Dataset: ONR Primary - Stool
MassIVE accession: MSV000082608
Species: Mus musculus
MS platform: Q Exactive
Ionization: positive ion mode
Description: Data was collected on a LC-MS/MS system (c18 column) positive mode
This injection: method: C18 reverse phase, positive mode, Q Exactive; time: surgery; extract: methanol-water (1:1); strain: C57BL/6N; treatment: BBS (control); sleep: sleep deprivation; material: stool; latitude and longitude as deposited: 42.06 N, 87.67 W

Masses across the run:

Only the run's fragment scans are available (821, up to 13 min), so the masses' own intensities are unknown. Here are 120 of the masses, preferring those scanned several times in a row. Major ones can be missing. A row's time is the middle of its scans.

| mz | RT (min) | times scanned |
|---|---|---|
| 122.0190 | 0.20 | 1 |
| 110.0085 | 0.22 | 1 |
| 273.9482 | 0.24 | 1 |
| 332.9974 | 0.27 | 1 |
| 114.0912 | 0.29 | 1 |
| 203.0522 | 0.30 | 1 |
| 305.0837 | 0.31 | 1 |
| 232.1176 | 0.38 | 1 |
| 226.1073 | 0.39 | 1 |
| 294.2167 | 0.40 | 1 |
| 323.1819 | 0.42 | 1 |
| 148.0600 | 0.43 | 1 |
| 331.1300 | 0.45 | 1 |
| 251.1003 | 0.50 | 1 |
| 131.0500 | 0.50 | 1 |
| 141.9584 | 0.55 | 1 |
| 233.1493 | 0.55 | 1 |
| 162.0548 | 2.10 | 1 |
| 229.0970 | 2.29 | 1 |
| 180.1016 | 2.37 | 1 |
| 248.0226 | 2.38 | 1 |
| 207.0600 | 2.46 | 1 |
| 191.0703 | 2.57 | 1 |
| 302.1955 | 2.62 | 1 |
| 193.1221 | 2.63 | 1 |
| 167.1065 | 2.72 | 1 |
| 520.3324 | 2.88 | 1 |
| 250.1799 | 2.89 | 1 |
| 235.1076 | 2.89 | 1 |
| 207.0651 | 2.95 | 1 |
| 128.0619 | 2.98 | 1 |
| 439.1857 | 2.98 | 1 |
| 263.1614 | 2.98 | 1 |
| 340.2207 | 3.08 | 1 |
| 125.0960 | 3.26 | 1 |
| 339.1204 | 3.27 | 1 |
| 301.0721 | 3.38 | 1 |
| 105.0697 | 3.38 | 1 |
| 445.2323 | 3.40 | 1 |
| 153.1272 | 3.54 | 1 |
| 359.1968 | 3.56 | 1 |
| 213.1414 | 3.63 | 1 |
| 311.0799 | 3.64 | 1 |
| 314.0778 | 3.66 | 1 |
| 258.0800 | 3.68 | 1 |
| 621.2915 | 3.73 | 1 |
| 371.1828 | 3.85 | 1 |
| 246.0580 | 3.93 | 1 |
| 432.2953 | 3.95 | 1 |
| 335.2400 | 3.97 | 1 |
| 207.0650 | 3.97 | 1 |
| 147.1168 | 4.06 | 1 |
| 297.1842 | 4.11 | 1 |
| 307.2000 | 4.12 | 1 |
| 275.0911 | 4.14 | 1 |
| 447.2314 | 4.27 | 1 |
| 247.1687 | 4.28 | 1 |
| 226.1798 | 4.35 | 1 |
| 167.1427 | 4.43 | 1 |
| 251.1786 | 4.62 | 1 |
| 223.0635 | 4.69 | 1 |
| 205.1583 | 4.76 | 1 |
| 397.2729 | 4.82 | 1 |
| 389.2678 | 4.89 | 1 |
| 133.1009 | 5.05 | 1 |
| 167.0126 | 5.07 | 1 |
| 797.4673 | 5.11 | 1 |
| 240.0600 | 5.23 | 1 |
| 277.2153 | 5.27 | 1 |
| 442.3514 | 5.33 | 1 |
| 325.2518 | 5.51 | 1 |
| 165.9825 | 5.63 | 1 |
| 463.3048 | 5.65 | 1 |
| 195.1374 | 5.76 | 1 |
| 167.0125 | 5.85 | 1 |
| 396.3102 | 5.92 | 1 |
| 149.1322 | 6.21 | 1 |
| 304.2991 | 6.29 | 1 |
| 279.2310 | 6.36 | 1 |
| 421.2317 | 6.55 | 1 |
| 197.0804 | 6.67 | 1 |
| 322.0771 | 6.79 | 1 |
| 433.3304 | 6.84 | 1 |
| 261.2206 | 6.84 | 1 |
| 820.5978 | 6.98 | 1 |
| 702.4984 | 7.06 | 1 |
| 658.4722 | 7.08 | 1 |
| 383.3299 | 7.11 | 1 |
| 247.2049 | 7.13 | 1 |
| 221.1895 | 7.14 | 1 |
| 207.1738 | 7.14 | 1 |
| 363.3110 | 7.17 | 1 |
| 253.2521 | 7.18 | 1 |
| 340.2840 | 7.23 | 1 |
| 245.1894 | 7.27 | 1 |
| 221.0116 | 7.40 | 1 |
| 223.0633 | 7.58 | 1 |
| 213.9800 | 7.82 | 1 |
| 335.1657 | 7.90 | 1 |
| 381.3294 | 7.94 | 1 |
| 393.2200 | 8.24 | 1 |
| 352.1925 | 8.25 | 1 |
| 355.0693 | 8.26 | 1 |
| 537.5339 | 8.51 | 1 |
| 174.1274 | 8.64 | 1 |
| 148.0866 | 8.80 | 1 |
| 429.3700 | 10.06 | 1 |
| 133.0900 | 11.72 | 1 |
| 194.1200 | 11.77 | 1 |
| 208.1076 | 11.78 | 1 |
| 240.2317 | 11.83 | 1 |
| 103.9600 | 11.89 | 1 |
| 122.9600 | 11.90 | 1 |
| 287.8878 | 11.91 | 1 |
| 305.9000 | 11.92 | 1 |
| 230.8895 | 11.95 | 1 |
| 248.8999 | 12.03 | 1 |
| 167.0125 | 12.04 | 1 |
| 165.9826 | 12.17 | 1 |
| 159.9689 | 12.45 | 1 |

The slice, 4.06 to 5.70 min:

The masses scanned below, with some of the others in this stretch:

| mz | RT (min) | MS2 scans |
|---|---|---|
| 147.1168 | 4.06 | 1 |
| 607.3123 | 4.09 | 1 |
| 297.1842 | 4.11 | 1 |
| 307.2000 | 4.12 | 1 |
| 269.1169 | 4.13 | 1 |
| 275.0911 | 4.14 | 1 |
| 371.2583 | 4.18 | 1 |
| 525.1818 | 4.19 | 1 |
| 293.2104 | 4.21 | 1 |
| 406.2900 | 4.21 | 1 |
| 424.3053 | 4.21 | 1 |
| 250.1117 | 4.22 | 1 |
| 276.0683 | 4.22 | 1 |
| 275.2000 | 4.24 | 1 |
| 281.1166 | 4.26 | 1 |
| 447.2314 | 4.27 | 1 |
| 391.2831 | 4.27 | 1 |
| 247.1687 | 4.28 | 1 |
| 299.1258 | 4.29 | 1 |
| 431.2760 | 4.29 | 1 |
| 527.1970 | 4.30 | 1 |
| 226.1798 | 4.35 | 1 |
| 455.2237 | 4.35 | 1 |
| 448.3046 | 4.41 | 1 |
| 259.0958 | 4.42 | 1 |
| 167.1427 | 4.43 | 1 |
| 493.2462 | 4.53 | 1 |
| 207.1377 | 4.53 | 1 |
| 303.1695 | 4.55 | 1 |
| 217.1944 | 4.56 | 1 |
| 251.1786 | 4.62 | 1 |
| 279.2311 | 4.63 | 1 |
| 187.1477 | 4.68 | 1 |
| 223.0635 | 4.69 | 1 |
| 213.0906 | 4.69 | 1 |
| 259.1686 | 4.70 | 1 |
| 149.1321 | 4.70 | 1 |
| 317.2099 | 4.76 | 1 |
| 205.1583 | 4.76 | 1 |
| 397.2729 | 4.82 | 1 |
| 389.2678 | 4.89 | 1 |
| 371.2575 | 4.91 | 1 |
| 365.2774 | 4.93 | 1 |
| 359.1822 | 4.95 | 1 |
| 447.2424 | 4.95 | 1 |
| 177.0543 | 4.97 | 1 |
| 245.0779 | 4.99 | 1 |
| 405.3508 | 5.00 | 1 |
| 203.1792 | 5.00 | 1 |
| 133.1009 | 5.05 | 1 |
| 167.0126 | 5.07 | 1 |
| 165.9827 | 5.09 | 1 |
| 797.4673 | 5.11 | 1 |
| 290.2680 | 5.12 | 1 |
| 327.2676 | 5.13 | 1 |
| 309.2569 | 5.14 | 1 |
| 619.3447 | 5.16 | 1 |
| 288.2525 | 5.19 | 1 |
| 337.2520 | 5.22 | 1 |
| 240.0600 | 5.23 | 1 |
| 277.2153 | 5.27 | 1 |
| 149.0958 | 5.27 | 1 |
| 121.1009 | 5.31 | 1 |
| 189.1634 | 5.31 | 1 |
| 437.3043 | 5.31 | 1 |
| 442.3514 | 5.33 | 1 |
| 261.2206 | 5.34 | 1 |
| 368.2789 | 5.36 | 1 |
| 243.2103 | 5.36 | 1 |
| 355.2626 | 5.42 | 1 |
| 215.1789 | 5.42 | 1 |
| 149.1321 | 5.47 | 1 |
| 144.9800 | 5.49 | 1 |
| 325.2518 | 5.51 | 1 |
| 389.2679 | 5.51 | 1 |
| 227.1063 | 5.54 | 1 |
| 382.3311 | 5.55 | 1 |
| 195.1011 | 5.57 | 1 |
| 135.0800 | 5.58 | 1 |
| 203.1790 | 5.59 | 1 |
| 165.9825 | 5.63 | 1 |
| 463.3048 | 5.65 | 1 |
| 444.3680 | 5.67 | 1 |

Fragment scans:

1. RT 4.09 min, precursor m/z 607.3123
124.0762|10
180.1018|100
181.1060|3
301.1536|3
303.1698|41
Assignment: The ion is C33H43N4O7+. (p = 0.90). Class: Tetrapyrroles and derivatives.
Peak assignments: 124.0762 = C7H10NO+ | 180.1018 = C10H14NO2+ | 303.1698 = C17H23N2O3+

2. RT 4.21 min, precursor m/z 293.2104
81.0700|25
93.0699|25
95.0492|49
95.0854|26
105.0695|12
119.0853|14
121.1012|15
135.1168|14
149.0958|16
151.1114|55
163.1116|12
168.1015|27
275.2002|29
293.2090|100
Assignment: The ion is C18H29O3+. (p = 1.00).
Peak assignments: 81.0700 = C6H9+ | 93.0699 = C7H9+ | 95.0492 = C6H7O+ | 95.0854 = C7H11+ | 105.0695 = C8H9+ | 119.0853 = C9H11+ | 121.1012 = C9H13+ | 135.1168 = C10H15+ | 149.0958 = C10H13O+ | 151.1114 = C10H15O+ | 163.1116 = C11H15O+ | 275.2002 = C18H27O2+ loss of H2O | 293.2090 = C18H29O3+ (precursor)

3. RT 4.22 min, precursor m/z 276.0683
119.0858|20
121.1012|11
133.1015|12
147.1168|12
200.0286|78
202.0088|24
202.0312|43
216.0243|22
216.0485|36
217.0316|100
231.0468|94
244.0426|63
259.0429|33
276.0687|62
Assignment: The ion is C14H14NO3S+. (p = 0.90).
Peak assignments: 119.0858 = C9H11+ | 200.0286 = C12H8OS+• | 202.0088 = C11H6O2S+• | 202.0312 = C11H8NOS+ loss of C3H6O2 | 216.0243 = C12H8O2S+• | 217.0316 = C12H9O2S+ loss of C2H5NO | 231.0468 = C13H11O2S+ loss of CH3NO | 244.0426 = C13H10NO2S+ loss of CH4O | 259.0429 = C14H11O3S+ loss of NH3 | 276.0687 = C14H14NO3S+ (precursor)

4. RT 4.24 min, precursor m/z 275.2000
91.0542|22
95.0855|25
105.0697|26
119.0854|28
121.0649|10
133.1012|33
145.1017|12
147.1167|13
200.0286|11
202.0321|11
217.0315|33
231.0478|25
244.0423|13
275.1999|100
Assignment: The ion is C18H27O2+. (p = 0.99).
Peak assignments: 91.0542 = C7H7+ | 95.0855 = C7H11+ | 105.0697 = C8H9+ | 119.0854 = C9H11+ | 121.0649 = C8H9O+ | 133.1012 = C10H13+ | 145.1017 = C11H13+ | 147.1167 = C11H15+ | 275.1999 = C18H27O2+ (precursor)

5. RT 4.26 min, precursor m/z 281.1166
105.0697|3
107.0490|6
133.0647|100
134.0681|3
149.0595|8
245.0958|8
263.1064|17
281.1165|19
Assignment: The ion is C18H17O3+. (p = 0.98).
Peak assignments: 107.0490 = C7H7O+ | 133.0647 = C9H9O+ | 149.0595 = C9H9O2+ | 245.0958 = C18H13O+ loss of 2 H2O | 263.1064 = C18H15O2+ loss of H2O | 281.1165 = C18H17O3+ (precursor)

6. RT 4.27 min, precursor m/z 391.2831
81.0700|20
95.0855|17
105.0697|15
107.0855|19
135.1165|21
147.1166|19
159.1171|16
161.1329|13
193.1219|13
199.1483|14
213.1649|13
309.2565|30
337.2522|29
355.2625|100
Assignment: The ion is C24H39O4+. (p = 1.00). Class: Steroids and steroid derivatives.
Peak assignments: 81.0700 = C6H9+ | 95.0855 = C7H11+ | 105.0697 = C8H9+ | 107.0855 = C8H11+ | 135.1165 = C10H15+ | 147.1166 = C11H15+ | 159.1171 = C12H15+ | 161.1329 = C12H17+ | 193.1219 = C12H17O2+ | 199.1483 = C15H19+ | 309.2565 = C23H33+ | 337.2522 = C24H33O+ loss of 3 H2O | 355.2625 = C24H35O2+ loss of 2 H2O

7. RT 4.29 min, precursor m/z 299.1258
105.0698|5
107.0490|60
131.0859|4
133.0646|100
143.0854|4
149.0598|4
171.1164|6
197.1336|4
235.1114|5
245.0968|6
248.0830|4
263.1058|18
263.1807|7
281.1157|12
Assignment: Level 2: Enterolactone | C18H18O4 | [M+H]+ | O=C1OCC(Cc2cccc(O)c2)C1Cc1cccc(O)c1. Class: Lignans, neolignans and related compounds > Furanoid lignans.
Peak assignments: 105.0698 = C8H9+ | 107.0490 = C7H7O+ (piece *Cc1cccc(O)c1) | 133.0646 = C9H9O+ | 149.0598 = C9H9O2+ | 235.1114 = C17H15O+ loss of CH2O2 + H2O | 245.0968 = C18H13O+ loss of 3 H2O | 263.1058 = C18H15O2+ loss of 2 H2O | 281.1157 = C18H17O3+ loss of H2O

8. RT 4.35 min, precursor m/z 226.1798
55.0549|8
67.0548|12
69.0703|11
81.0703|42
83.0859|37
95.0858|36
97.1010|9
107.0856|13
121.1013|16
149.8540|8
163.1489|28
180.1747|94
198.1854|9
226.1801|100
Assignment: The ion is C13H24NO2+. (p = 1.00).
Peak assignments: 55.0549 = C4H7+ | 67.0548 = C5H7+ | 69.0703 = C5H9+ | 81.0703 = C6H9+ | 83.0859 = C6H11+ | 95.0858 = C7H11+ | 97.1010 = C7H13+ | 107.0856 = C8H11+ | 121.1013 = C9H13+ | 163.1489 = C12H19+ loss of CH5NO2 | 180.1747 = C12H22N+ loss of CH2O2 | 198.1854 = C12H24NO+ loss of CO | 226.1801 = C13H24NO2+ (precursor)

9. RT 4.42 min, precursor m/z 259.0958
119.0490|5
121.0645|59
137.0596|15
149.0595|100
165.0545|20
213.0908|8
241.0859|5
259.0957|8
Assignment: [M+H]+ of C15H14O4: O-Desmethylangolensin, CC(C(=O)c1ccc(O)cc1O)c1ccc(O)cc1. (p = 0.97). Class: Stilbenes.
Peak assignments: 119.0490 = C8H7O+ | 121.0645 = C8H9O+ (piece *C(C)c1ccc(O)cc1) | 137.0596 = C8H9O2+ | 149.0595 = C9H9O2+ (piece *C(=O)C(C)c1ccc(O)cc1) | 165.0545 = C9H9O3+ (piece *C(C)C(=O)c1ccc(O)cc1O) | 213.0908 = C14H13O2+ loss of CH2O2 | 241.0859 = C15H13O3+ loss of H2O | 259.0957 = C15H15O4+ (precursor)
Structure candidates for C15H14O4 [M+H]+, most likely first: 97% O-Desmethylangolensin, CC(C(=O)c1ccc(O)cc1O)c1ccc(O)cc1 | 3% something else

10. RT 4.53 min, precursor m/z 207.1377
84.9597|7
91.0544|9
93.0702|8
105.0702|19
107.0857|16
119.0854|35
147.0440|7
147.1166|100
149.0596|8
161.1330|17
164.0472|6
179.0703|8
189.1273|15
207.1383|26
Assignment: The ion is C13H19O2+. (p = 1.00).
Peak assignments: 91.0544 = C7H7+ | 93.0702 = C7H9+ | 105.0702 = C8H9+ | 107.0857 = C8H11+ | 119.0854 = C9H11+ loss of C4H8O2 | 147.1166 = C11H15+ loss of C2H4O2 | 149.0596 = C9H9O2+ loss of C4H10 | 161.1330 = C12H17+ loss of CH2O2 | 189.1273 = C13H17O+ loss of H2O | 207.1383 = C13H19O2+ (precursor)

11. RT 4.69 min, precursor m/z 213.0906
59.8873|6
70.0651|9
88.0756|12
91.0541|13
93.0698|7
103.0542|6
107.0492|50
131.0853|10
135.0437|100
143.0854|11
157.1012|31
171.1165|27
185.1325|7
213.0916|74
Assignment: The ion is C14H13O2+. (p = 1.00).
Peak assignments: 91.0541 = C7H7+ | 93.0698 = C7H9+ | 103.0542 = C8H7+ | 107.0492 = C7H7O+ | 131.0853 = C10H11+ loss of C4H2O2 | 135.0437 = C8H7O2+ loss of C6H6 | 143.0854 = C11H11+ loss of C3H2O2 | 157.1012 = C12H13+ loss of C2O2 | 213.0916 = C14H13O2+ (precursor)

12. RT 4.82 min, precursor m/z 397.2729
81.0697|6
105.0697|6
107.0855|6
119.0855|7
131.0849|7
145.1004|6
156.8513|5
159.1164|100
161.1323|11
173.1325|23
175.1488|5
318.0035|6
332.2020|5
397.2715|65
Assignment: Ion formula probably C26H37O3+. (p = 0.53).
Peak assignments: 81.0697 = C6H9+ | 105.0697 = C8H9+ | 107.0855 = C8H11+ | 119.0855 = C9H11+ | 131.0849 = C10H11+ | 145.1004 = C11H13+ | 159.1164 = C12H15+ | 161.1323 = C12H17+ | 173.1325 = C13H17+ | 175.1488 = C13H19+ | 397.2715 = C26H37O3+ (precursor)

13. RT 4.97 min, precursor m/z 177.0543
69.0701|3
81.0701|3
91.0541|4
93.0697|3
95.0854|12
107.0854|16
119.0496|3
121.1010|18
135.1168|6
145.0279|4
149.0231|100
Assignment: The ion is C10H9O3+. (p = 0.96).
Peak assignments: 91.0541 = C7H7+ loss of C3H2O3 | 149.0231 = C8H5O3+ loss of C2H4
Structure candidates for C10H10O4 [M+H-H2O]+, most likely first: 19% Monoethyl phthalate, CCOC(=O)c1ccccc1C(=O)O | 81% something else

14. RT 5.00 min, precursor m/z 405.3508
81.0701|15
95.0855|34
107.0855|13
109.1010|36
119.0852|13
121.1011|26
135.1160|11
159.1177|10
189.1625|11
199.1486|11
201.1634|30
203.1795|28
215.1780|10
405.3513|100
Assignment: The ion is C30H45+. (p = 0.98).
Peak assignments: 81.0701 = C6H9+ | 95.0855 = C7H11+ | 107.0855 = C8H11+ | 109.1010 = C8H13+ | 119.0852 = C9H11+ | 121.1011 = C9H13+ | 135.1160 = C10H15+ | 199.1486 = C15H19+ | 201.1634 = C15H21+ | 203.1795 = C15H23+ | 405.3513 = C30H45+ (precursor)

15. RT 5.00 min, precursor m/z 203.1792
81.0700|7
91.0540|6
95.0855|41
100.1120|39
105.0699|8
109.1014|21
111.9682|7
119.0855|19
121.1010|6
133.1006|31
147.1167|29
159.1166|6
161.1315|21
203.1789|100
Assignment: The ion is C15H23+. (p = 1.00).
Peak assignments: 81.0700 = C6H9+ | 91.0540 = C7H7+ | 95.0855 = C7H11+ | 105.0699 = C8H9+ loss of C7H14 | 109.1014 = C8H13+ loss of C7H10 | 119.0855 = C9H11+ loss of C6H12 | 121.1010 = C9H13+ loss of C6H10 | 133.1006 = C10H13+ loss of C5H10 | 147.1167 = C11H15+ loss of C4H8 | 159.1166 = C12H15+ loss of C3H8 | 161.1315 = C12H17+ loss of C3H6 | 203.1789 = C15H23+ (precursor)

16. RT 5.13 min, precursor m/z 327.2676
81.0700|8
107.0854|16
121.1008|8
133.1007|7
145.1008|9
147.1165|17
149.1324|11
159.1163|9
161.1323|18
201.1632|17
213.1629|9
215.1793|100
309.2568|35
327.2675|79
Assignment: The ion is C23H35O+. (p = 1.00). Class: Steroids and steroid derivatives.
Peak assignments: 81.0700 = C6H9+ | 107.0854 = C8H11+ | 121.1008 = C9H13+ | 133.1007 = C10H13+ | 145.1008 = C11H13+ | 147.1165 = C11H15+ | 149.1324 = C11H17+ | 159.1163 = C12H15+ | 161.1323 = C12H17+ | 201.1632 = C15H21+ | 213.1629 = C16H21+ | 215.1793 = C16H23+ | 309.2568 = C23H33+ loss of H2O | 327.2675 = C23H35O+ (precursor)
Structure candidates for C23H34O [M+H]+, most likely first: 7% C=C1C=CCC23CCC4C(CCC5CC(O)CCC54C)C2CCC13 | 6% C#CC(C)C1CCC2C3CC=C4CC(O)CCC4(C)C3CCC12C | 3% CC1CC(O)CC2CCC3=C4CCC5CCCCC5C4=CCC3C12 | 84% something else

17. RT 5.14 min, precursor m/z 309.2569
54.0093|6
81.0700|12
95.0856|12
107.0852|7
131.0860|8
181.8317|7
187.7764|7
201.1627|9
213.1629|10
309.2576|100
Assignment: Ion formula probably C23H33+. (p = 0.71).
Peak assignments: 81.0700 = C6H9+ | 95.0856 = C7H11+ | 107.0852 = C8H11+ | 131.0860 = C10H11+ | 201.1627 = C15H21+ | 213.1629 = C16H21+ loss of C7H12 | 309.2576 = C23H33+ (precursor)

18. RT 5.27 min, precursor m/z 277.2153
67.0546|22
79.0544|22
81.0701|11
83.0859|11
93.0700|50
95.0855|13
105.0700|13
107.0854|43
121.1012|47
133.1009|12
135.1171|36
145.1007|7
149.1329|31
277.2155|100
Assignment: The ion is C18H29O2+. (p = 1.00). Class: Fatty Acyls.
Peak assignments: 67.0546 = C5H7+ | 79.0544 = C6H7+ | 81.0701 = C6H9+ | 83.0859 = C6H11+ | 93.0700 = C7H9+ | 95.0855 = C7H11+ | 105.0700 = C8H9+ | 107.0854 = C8H11+ | 121.1012 = C9H13+ | 133.1009 = C10H13+ | 135.1171 = C10H15+ | 145.1007 = C11H13+ | 149.1329 = C11H17+ | 277.2155 = C18H29O2+ (precursor)

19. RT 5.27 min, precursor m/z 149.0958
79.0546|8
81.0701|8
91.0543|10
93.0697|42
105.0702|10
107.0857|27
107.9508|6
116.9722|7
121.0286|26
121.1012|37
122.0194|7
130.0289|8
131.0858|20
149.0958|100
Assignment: The ion is C10H13O+. (p = 1.00).
Peak assignments: 79.0546 = C6H7+ loss of C4H6O | 81.0701 = C6H9+ loss of C4H4O | 91.0543 = C7H7+ loss of C3H6O | 93.0697 = C7H9+ loss of C3H4O | 105.0702 = C8H9+ loss of C2H4O | 107.0857 = C8H11+ loss of C2H2O | 121.1012 = C9H13+ loss of CO | 131.0858 = C10H11+ loss of H2O | 149.0958 = C10H13O+ (precursor)

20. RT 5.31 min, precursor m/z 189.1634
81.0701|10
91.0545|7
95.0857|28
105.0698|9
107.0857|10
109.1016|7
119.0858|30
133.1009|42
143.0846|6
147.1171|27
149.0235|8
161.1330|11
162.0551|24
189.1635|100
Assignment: The ion is C14H21+. (p = 1.00).
Peak assignments: 81.0701 = C6H9+ | 91.0545 = C7H7+ loss of C7H14 | 95.0857 = C7H11+ loss of C7H10 | 105.0698 = C8H9+ loss of C6H12 | 107.0857 = C8H11+ loss of C6H10 | 109.1016 = C8H13+ loss of C6H8 | 119.0858 = C9H11+ loss of C5H10 | 133.1009 = C10H13+ loss of C4H8 | 147.1171 = C11H15+ loss of C3H6 | 161.1330 = C12H17+ loss of C2H4 | 189.1635 = C14H21+ (precursor)

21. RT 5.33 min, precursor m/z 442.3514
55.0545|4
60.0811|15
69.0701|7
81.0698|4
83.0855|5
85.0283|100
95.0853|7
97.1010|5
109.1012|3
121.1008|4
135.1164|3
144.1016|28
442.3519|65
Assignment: Fragments are those of a acylcarnitine. Mass fits CAR 18:1;O, C25H47NO5, as [M+H]+.
Peak assignments: 60.0811 = C3H10N+ | 69.0701 = C5H9+ | 83.0855 = C6H11+ | 85.0283 = C4H5O2+ | 95.0853 = C7H11+ | 97.1010 = C7H13+ | 121.1008 = C9H13+ | 144.1016 = C7H14NO2+ | 442.3519 = C25H48NO5+ (precursor)

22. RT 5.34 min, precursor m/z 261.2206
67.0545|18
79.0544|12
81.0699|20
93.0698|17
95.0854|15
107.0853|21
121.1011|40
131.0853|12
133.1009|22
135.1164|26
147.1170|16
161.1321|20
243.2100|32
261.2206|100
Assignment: The ion is C18H29O+. (p = 1.00).
Peak assignments: 67.0545 = C5H7+ | 79.0544 = C6H7+ | 81.0699 = C6H9+ | 93.0698 = C7H9+ | 95.0854 = C7H11+ | 107.0853 = C8H11+ | 121.1011 = C9H13+ | 131.0853 = C10H11+ | 133.1009 = C10H13+ | 135.1164 = C10H15+ | 147.1170 = C11H15+ | 161.1321 = C12H17+ | 243.2100 = C18H27+ loss of H2O | 261.2206 = C18H29O+ (precursor)

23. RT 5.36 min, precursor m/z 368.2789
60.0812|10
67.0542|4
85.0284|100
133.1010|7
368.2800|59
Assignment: The ion is C21H38NO4+. (p = 0.99).
Peak assignments: 60.0812 = C3H10N+ | 67.0542 = C5H7+ | 85.0284 = C4H5O2+ | 133.1010 = C10H13+ | 368.2800 = C21H38NO4+ (precursor)

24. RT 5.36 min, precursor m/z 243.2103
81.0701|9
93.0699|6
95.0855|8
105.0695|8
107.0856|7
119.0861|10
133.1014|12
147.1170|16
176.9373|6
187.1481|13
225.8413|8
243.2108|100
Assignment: The ion is C18H27+. (p = 0.98).
Peak assignments: 81.0701 = C6H9+ | 93.0699 = C7H9+ | 95.0855 = C7H11+ | 105.0695 = C8H9+ | 107.0856 = C8H11+ | 119.0861 = C9H11+ | 133.1014 = C10H13+ | 147.1170 = C11H15+ loss of C7H12 | 187.1481 = C14H19+ loss of C4H8 | 243.2108 = C18H27+ (precursor)

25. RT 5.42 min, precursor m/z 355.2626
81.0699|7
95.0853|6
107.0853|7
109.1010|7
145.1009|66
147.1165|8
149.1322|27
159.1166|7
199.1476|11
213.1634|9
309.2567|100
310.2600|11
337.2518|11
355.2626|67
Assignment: The ion is C24H35O2+. (p = 1.00). Class: Steroids and steroid derivatives.
Peak assignments: 81.0699 = C6H9+ | 95.0853 = C7H11+ | 107.0853 = C8H11+ | 109.1010 = C8H13+ | 145.1009 = C11H13+ | 147.1165 = C11H15+ | 149.1322 = C11H17+ | 159.1166 = C12H15+ | 199.1476 = C15H19+ | 213.1634 = C16H21+ | 309.2567 = C23H33+ loss of CH2O2 | 337.2518 = C24H33O+ loss of H2O | 355.2626 = C24H35O2+ (precursor)

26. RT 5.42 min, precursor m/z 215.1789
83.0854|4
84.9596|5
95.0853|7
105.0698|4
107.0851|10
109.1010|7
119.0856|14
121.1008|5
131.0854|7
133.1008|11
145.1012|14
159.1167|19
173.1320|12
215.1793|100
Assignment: The ion is C16H23+. (p = 1.00).
Peak assignments: 83.0854 = C6H11+ | 95.0853 = C7H11+ | 105.0698 = C8H9+ | 107.0851 = C8H11+ | 109.1010 = C8H13+ | 119.0856 = C9H11+ loss of C7H12 | 121.1008 = C9H13+ loss of C7H10 | 131.0854 = C10H11+ loss of C6H12 | 133.1008 = C10H13+ loss of C6H10 | 145.1012 = C11H13+ loss of C5H10 | 159.1167 = C12H15+ loss of C4H8 | 173.1320 = C13H17+ loss of C3H6 | 215.1793 = C16H23+ (precursor)

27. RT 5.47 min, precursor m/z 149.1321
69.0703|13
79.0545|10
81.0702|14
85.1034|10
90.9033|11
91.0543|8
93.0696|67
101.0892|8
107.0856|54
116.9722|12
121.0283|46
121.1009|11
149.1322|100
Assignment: The ion is C11H17+. (p = 1.00).
Peak assignments: 69.0703 = C5H9+ loss of C6H8 | 79.0545 = C6H7+ loss of C5H10 | 81.0702 = C6H9+ loss of C5H8 | 91.0543 = C7H7+ loss of C4H10 | 93.0696 = C7H9+ loss of C4H8 | 107.0856 = C8H11+ loss of C3H6 | 121.1009 = C9H13+ loss of C2H4 | 149.1322 = C11H17+ (precursor)

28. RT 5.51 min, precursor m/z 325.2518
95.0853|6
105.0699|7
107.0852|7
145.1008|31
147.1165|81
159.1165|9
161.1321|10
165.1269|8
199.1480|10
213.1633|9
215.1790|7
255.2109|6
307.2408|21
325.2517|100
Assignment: The ion is C23H33O+. (p = 0.99).
Peak assignments: 95.0853 = C7H11+ | 105.0699 = C8H9+ | 107.0852 = C8H11+ | 145.1008 = C11H13+ | 147.1165 = C11H15+ | 159.1165 = C12H15+ | 161.1321 = C12H17+ | 165.1269 = C11H17O+ | 199.1480 = C15H19+ | 213.1633 = C16H21+ | 215.1790 = C16H23+ | 255.2109 = C19H27+ loss of C4H6O | 307.2408 = C23H31+ loss of H2O | 325.2517 = C23H33O+ (precursor)

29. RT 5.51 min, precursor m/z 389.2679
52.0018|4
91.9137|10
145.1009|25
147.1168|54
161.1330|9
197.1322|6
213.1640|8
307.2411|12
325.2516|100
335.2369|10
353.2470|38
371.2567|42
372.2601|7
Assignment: The ion is C24H37O4+. (p = 1.00). Class: Steroids and steroid derivatives.
Peak assignments: 145.1009 = C11H13+ | 147.1168 = C11H15+ | 161.1330 = C12H17+ | 197.1322 = C15H17+ | 213.1640 = C16H21+ | 307.2411 = C23H31+ | 325.2516 = C23H33O+ loss of CH2O2 + H2O | 335.2369 = C24H31O+ loss of 3 H2O | 353.2470 = C24H33O2+ loss of 2 H2O | 371.2567 = C24H35O3+ loss of H2O

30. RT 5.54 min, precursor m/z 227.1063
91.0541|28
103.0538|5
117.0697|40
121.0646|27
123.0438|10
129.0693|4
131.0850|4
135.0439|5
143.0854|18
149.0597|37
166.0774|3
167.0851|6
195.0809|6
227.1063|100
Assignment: The ion is C15H15O2+. (p = 1.00).
Peak assignments: 91.0541 = C7H7+ | 103.0538 = C8H7+ | 117.0697 = C9H9+ | 121.0646 = C8H9O+ | 123.0438 = C7H7O2+ | 129.0693 = C10H9+ loss of C5H6O2 | 131.0850 = C10H11+ loss of C5H4O2 | 135.0439 = C8H7O2+ loss of C7H8 | 143.0854 = C11H11+ loss of C4H4O2 | 149.0597 = C9H9O2+ loss of C6H6 | 167.0851 = C13H11+ loss of C2H4O2 | 195.0809 = C14H11O+ loss of CH4O | 227.1063 = C15H15O2+ (precursor)

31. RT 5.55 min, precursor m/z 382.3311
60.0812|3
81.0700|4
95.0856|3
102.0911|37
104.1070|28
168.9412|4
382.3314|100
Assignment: The ion is C23H44NO3+. (p = 1.00).
Peak assignments: 60.0812 = C3H10N+ | 81.0700 = C6H9+ | 95.0856 = C7H11+ | 102.0911 = C5H12NO+ | 104.1070 = C5H14NO+ | 382.3314 = C23H44NO3+ (precursor)

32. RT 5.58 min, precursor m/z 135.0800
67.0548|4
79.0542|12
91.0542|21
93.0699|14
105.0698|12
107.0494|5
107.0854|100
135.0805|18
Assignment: The ion is C9H11O+. (p = 1.00). Class: Benzene and substituted derivatives.
Peak assignments: 79.0542 = C6H7+ loss of C3H4O | 91.0542 = C7H7+ loss of C2H4O | 93.0699 = C7H9+ loss of C2H2O | 105.0698 = C8H9+ loss of CH2O | 107.0494 = C7H7O+ loss of C2H4 | 107.0854 = C8H11+ loss of CO | 135.0805 = C9H11O+ (precursor)

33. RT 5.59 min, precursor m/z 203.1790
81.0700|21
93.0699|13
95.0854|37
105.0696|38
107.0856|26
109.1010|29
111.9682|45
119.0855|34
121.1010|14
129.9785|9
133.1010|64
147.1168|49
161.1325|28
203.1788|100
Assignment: The ion is C15H23+. (p = 1.00).
Peak assignments: 81.0700 = C6H9+ | 93.0699 = C7H9+ | 95.0854 = C7H11+ | 105.0696 = C8H9+ loss of C7H14 | 107.0856 = C8H11+ loss of C7H12 | 109.1010 = C8H13+ loss of C7H10 | 119.0855 = C9H11+ loss of C6H12 | 121.1010 = C9H13+ loss of C6H10 | 133.1010 = C10H13+ loss of C5H10 | 147.1168 = C11H15+ loss of C4H8 | 161.1325 = C12H17+ loss of C3H6 | 203.1788 = C15H23+ (precursor)

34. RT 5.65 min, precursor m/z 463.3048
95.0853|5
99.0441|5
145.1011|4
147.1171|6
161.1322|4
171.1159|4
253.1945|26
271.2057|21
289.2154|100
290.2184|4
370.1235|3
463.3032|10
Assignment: C27H43O6+; most likely C27H42O6 as [M+H]+. No structure assigned. (p = 0.91).
Peak assignments: 95.0853 = C7H11+ | 99.0441 = C5H7O2+ | 145.1011 = C11H13+ | 147.1171 = C11H15+ | 161.1322 = C12H17+ | 253.1945 = C19H25+ | 271.2057 = C19H27O+ | 289.2154 = C19H29O2+ | 463.3032 = C27H43O6+ (precursor)

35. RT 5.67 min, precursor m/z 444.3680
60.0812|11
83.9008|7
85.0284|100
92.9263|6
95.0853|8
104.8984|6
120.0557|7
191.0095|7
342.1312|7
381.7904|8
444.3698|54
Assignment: acylcarnitine; CAR 18:0;O; C25H49NO5; [M+H]+.
Peak assignments: 60.0812 = C3H10N+ | 85.0284 = C4H5O2+ | 95.0853 = C7H11+ | 444.3698 = C25H50NO5+ (precursor)

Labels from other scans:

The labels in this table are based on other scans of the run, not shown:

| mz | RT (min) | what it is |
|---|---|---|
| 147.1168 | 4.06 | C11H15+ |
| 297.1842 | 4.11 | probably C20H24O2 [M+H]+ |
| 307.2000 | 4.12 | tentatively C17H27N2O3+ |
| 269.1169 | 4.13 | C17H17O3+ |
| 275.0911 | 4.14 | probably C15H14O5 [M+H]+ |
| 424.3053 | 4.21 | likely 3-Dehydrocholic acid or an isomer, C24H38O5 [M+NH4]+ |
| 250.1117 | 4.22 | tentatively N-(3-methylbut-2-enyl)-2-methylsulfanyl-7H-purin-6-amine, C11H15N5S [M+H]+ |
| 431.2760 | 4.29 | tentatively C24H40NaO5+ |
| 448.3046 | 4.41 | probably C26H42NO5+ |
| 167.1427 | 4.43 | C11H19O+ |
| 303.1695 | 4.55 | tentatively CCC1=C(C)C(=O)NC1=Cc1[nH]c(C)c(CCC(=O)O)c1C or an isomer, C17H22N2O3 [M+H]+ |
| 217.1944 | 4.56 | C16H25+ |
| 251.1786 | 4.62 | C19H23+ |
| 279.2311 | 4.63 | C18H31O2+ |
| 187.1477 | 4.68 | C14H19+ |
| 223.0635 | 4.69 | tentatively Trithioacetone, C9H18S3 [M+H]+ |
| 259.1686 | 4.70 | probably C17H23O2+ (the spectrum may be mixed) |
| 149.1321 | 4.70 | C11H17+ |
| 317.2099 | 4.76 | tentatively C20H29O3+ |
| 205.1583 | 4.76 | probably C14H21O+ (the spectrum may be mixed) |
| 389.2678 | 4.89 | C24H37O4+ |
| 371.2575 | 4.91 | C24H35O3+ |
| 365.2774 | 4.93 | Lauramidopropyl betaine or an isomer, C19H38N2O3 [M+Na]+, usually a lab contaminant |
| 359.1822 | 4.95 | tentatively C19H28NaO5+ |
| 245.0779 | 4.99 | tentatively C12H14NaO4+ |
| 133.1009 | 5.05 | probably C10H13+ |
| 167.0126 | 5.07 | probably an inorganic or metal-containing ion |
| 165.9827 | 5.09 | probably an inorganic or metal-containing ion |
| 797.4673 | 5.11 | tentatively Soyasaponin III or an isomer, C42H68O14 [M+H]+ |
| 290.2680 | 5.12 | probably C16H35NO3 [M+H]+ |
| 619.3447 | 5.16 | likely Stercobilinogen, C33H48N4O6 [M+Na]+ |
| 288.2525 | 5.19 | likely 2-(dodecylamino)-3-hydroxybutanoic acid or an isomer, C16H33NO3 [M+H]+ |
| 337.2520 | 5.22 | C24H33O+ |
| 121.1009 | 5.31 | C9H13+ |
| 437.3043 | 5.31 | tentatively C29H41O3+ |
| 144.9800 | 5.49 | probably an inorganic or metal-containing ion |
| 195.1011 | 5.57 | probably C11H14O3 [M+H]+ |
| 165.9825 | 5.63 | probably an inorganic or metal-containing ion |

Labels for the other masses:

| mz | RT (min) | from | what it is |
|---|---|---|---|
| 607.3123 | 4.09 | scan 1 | C33H43N4O7+ |
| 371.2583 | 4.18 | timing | probably [M+H-2H2O]+ of the molecule that gives 424.3053 (likely 3-Dehydrocholic acid or an isomer) |
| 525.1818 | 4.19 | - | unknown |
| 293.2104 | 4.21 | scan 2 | C18H29O3+ |
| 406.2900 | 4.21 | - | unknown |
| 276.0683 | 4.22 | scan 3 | C14H14NO3S+ |
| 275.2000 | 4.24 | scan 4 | C18H27O2+ |
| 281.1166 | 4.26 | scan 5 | C18H17O3+ |
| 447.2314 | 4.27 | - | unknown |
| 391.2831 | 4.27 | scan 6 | C24H39O4+ |
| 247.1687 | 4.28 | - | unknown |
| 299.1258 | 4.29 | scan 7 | putatively Enterolactone, C18H18O4 [M+H]+ |
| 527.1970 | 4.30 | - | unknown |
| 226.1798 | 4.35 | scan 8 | C13H24NO2+ |
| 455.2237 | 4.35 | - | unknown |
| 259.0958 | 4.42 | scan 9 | O-Desmethylangolensin, C15H14O4 [M+H]+ |
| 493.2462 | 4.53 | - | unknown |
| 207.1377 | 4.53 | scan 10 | C13H19O2+ |
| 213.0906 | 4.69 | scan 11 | C14H13O2+ |
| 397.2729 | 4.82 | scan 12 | tentatively C26H37O3+ |
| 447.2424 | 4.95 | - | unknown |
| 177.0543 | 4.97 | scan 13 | C10H9O3+ |
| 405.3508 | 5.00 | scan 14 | C30H45+ |
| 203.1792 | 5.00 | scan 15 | C15H23+ |
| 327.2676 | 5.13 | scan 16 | C23H35O+ |
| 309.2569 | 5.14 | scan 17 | tentatively C23H33+ |
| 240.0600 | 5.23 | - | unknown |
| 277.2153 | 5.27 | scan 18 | C18H29O2+ |
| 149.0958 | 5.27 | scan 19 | C10H13O+ |
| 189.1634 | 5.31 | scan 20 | C14H21+ |
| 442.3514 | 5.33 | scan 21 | CAR 18:1;O, C25H47NO5 [M+H]+ |
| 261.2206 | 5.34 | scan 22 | C18H29O+ |
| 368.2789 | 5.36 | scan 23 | C21H38NO4+ |
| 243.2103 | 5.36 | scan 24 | C18H27+ |
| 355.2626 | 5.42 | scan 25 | C24H35O2+ |
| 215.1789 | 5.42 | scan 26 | C16H23+ |
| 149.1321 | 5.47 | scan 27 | C11H17+ |
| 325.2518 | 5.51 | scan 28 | C23H33O+ |
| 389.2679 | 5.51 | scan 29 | C24H37O4+ |
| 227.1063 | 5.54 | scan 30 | C15H15O2+ |
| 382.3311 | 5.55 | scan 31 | C23H44NO3+ |
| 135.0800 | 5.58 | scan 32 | C9H11O+ |
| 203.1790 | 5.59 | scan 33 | C15H23+ |
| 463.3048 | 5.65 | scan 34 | probably C27H42O6 [M+H]+ |
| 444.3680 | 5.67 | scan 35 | CAR 18:0;O, C25H49NO5 [M+H]+ |

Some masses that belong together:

- At 4.21 min, 2 masses probably come from one molecule, likely 3-Dehydrocholic acid or an isomer (C24H38O5): 424.3053 [M+NH4]+ and 371.2583 [M+H-2H2O]+.